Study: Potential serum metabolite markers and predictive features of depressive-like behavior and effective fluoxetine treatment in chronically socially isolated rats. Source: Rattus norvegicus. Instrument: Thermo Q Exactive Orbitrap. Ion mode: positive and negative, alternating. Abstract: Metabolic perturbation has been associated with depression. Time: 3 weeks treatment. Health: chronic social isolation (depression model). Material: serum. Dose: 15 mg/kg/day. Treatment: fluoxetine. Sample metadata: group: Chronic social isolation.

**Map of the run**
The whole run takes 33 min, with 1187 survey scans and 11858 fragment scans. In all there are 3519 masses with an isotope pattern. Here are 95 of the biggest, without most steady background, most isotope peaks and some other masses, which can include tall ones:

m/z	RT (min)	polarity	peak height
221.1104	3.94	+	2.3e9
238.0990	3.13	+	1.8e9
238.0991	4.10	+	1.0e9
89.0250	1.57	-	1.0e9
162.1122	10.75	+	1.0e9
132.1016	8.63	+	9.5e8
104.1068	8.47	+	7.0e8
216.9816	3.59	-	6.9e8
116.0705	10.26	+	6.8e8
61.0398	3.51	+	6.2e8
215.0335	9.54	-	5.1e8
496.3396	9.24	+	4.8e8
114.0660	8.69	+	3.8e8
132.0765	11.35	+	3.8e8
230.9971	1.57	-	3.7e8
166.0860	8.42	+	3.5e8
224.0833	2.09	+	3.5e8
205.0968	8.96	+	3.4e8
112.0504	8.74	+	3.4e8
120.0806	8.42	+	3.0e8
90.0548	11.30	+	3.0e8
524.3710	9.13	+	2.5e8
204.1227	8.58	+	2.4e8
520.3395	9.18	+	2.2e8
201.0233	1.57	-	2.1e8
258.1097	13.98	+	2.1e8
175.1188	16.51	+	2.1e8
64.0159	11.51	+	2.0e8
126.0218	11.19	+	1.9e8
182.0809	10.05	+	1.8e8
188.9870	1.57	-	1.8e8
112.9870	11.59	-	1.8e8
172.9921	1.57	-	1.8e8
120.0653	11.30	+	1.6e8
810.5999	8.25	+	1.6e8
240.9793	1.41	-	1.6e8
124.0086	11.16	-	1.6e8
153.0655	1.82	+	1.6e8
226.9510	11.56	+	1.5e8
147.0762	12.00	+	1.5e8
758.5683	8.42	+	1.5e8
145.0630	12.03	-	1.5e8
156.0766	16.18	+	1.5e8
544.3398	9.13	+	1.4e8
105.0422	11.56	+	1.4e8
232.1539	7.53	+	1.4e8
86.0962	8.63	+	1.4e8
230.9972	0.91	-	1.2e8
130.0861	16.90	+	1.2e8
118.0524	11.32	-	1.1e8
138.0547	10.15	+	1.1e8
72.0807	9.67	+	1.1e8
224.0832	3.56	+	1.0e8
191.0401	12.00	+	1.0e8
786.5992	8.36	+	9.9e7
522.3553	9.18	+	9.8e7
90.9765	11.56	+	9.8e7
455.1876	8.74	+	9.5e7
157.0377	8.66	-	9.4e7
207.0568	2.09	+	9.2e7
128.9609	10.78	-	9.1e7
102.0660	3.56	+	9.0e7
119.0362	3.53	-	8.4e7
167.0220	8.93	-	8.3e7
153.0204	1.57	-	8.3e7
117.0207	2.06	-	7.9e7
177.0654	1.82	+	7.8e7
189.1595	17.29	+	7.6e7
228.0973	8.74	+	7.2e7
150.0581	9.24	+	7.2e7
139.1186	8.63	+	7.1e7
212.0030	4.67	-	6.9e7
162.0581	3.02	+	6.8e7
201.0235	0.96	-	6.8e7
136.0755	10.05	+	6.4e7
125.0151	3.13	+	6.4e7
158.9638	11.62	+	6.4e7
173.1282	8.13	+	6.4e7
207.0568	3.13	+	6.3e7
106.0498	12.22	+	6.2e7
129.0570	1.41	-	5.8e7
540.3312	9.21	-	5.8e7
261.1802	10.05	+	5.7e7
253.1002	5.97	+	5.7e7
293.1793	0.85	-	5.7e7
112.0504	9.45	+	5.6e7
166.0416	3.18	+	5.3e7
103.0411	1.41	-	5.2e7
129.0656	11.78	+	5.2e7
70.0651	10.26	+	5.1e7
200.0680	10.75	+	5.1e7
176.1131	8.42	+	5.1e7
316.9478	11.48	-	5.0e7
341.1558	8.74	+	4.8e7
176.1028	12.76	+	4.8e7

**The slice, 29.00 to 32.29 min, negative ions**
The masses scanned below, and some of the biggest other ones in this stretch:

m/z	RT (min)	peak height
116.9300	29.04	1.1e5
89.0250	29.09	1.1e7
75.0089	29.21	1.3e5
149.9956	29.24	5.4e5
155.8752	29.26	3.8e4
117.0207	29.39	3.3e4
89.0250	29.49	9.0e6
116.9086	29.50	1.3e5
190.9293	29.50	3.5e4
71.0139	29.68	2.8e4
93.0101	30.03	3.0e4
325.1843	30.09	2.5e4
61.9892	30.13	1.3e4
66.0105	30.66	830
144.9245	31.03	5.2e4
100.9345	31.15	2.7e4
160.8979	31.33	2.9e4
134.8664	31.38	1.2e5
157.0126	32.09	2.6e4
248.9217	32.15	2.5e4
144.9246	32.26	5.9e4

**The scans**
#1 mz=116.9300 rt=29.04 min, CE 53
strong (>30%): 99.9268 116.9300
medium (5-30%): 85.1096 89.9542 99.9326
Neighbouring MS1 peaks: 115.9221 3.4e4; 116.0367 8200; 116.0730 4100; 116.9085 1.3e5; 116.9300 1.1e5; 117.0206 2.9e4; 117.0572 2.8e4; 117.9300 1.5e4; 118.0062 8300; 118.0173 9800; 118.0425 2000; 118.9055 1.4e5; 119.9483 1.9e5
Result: Likely inorganic or metal-containing ion. The spectrum may be mixed.

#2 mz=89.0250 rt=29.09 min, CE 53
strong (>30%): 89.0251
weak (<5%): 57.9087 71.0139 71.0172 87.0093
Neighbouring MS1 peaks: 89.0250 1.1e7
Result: C3H5O3-; most likely C3H6O3 as [M-H]-. No structure assigned.
Ranked candidates for C3H6O3 [M-H]-: 7% Lactic acid, CC(O)C(=O)O | 7% Dihydroxyacetone, O=C(CO)CO | 7% 1,1-dihydroxypropan-2-one, CC(=O)C(O)O | 6% prop-2-ene-1,1,2-triol, C=C(O)C(O)O | 6% Glyceraldehyde, O=CC(O)CO | 67% not listed
Assigned peaks: 71.0139 C3H3O2- | 89.0251 C3H5O3- precursor

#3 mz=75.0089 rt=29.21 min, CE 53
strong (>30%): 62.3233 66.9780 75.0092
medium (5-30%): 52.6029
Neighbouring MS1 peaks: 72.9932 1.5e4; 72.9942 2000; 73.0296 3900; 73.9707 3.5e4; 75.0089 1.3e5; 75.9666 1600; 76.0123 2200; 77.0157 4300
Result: Composition C2H3O3-; not identified further. A better scan would help confirm this.

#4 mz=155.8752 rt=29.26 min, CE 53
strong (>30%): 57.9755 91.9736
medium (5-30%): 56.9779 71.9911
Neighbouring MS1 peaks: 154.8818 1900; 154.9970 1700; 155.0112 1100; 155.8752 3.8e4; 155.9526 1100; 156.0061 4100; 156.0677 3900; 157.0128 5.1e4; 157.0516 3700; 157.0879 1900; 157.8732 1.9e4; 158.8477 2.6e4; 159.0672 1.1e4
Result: Likely inorganic or metal-containing ion. A better scan would help confirm this.

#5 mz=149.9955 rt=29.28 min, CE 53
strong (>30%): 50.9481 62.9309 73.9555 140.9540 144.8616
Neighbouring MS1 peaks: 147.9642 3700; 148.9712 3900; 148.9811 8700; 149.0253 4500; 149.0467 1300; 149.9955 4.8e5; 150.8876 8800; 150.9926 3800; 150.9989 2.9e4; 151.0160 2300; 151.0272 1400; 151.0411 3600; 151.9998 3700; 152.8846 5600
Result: Likely inorganic or metal-containing ion.

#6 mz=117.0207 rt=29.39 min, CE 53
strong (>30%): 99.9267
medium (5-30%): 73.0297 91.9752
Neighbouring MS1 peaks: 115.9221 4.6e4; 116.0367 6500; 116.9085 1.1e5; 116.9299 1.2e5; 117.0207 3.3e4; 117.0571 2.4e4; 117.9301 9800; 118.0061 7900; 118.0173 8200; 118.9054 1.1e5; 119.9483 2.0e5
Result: Likely inorganic or metal-containing ion. A better scan would help confirm this. The spectrum may be mixed.

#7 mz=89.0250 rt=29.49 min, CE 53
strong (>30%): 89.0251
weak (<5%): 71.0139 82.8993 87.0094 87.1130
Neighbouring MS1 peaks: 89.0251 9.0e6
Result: Ion formula probably C3H5O3-.
Ranked candidates for C3H6O3 [M-H]-: 7% Dihydroxyacetone, O=C(CO)CO | 7% Lactic acid, CC(O)C(=O)O | 7% 1,1-dihydroxypropan-2-one, CC(=O)C(O)O | 6% prop-2-ene-1,1,2-triol, C=C(O)C(O)O | 5% 3,3-dihydroxypropanal, O=CCC(O)O | 68% not listed
Assigned peaks: 71.0139 C3H3O2- | 89.0251 C3H5O3- precursor

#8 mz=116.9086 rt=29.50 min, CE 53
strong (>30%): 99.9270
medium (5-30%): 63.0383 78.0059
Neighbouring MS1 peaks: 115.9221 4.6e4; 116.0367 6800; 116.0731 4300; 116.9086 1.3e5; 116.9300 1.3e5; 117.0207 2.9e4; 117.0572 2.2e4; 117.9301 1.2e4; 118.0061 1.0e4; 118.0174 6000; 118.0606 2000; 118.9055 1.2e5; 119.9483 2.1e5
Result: Likely inorganic or metal-containing ion. A better scan would help confirm this. The spectrum may be mixed.

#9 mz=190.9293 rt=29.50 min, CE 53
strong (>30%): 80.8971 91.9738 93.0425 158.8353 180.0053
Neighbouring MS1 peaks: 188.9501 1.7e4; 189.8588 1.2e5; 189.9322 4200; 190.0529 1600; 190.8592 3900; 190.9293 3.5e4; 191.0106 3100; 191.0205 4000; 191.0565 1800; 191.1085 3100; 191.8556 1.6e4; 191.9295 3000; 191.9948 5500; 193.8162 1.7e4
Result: Likely inorganic or metal-containing ion.

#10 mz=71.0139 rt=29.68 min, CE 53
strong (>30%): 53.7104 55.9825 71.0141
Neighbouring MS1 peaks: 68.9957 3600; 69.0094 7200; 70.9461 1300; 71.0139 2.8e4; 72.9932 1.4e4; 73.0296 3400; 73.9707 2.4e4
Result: Ion formula probably C3H3O2-. Another ion of the same compound would help confirm this.

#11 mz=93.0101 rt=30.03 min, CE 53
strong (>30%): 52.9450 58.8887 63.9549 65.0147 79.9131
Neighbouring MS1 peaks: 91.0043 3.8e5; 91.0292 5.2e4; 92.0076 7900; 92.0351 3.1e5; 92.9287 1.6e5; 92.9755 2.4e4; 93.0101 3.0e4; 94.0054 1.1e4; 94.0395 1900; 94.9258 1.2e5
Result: Likely inorganic or metal-containing ion. The spectrum may be mixed.

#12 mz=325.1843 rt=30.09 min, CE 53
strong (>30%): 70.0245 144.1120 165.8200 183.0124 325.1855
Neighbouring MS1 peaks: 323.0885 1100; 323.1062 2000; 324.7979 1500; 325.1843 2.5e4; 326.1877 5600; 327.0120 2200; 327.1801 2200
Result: Ion formula probably C18H29O3S-.

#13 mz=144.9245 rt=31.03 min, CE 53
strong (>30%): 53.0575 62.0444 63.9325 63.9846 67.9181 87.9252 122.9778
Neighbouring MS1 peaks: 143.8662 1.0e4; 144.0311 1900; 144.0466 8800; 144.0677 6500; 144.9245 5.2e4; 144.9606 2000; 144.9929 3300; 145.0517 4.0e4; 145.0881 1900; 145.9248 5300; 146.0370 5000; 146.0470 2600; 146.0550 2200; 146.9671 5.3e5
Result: Likely inorganic or metal-containing ion.

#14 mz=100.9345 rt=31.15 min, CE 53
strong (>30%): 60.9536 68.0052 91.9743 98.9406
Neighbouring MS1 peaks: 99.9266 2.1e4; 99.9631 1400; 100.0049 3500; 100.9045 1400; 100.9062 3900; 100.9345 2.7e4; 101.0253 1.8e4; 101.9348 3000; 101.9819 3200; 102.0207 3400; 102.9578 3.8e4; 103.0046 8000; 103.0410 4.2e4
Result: Likely inorganic or metal-containing ion.

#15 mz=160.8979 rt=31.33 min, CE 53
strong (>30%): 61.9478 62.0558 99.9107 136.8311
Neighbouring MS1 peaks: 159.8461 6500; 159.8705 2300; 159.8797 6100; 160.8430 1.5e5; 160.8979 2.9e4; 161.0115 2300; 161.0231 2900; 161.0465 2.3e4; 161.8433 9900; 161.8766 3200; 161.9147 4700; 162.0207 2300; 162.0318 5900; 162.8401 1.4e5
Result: Likely inorganic or metal-containing ion. The spectrum may be mixed.

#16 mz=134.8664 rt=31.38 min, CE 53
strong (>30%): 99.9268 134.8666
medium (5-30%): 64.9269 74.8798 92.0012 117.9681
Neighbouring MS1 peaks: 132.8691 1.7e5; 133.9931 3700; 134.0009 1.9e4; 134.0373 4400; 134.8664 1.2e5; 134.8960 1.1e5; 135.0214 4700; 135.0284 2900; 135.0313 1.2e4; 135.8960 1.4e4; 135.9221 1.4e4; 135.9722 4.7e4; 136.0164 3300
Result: Likely inorganic or metal-containing ion. The spectrum may be mixed.

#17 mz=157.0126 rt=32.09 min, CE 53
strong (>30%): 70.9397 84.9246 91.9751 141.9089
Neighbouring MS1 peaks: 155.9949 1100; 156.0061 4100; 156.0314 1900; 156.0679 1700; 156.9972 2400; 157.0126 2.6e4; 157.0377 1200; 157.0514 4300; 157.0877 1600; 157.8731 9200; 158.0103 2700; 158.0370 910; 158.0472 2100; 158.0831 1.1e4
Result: Likely inorganic or metal-containing ion.

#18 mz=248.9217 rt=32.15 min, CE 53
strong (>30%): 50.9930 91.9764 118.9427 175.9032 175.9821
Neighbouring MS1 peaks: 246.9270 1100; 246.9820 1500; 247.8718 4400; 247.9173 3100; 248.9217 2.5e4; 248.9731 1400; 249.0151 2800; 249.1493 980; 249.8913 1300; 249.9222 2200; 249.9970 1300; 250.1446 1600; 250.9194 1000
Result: Likely inorganic or metal-containing ion.

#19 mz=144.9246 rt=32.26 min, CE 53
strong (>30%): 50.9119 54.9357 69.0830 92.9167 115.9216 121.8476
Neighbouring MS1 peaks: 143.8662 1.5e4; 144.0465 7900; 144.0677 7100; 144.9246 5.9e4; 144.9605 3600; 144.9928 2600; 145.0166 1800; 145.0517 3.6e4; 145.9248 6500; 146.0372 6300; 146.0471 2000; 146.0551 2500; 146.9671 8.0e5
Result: Likely inorganic or metal-containing ion.

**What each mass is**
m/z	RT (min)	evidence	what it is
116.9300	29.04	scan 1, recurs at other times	probably an inorganic or metal-containing ion (perhaps background, or a peak's tail)
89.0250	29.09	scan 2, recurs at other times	probably C3H6O3 [M-H]- (perhaps background, or a peak's tail)
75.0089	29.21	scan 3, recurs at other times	probably C2H3O3- (perhaps background, or a peak's tail)
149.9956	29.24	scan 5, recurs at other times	probably an inorganic or metal-containing ion (perhaps background, or a peak's tail)
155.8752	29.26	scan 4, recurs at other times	probably an inorganic or metal-containing ion (perhaps background, or a peak's tail)
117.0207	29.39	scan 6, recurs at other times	probably an inorganic or metal-containing ion (perhaps background, or a peak's tail)
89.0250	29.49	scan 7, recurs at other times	tentatively C3H5O3- (perhaps background, or a peak's tail)
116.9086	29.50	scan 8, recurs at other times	probably an inorganic or metal-containing ion (perhaps background, or a peak's tail)
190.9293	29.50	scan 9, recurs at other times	probably an inorganic or metal-containing ion (perhaps background, or a peak's tail)
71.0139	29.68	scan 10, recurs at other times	tentatively C3H3O2- (perhaps background, or a peak's tail)
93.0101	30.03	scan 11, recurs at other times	probably an inorganic or metal-containing ion (perhaps background, or a peak's tail)
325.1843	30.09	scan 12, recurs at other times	tentatively C18H29O3S- (perhaps background, or a peak's tail)
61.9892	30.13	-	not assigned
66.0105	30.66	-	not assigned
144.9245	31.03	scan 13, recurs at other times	probably an inorganic or metal-containing ion (perhaps background, or a peak's tail)
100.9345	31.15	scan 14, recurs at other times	probably an inorganic or metal-containing ion (perhaps background, or a peak's tail)
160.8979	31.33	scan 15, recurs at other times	probably an inorganic or metal-containing ion (perhaps background, or a peak's tail)
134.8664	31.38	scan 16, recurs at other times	probably an inorganic or metal-containing ion (perhaps background, or a peak's tail)
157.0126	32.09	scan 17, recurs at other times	probably an inorganic or metal-containing ion (perhaps background, or a peak's tail)
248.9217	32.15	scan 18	probably an inorganic or metal-containing ion
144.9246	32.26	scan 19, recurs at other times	probably an inorganic or metal-containing ion (perhaps background, or a peak's tail)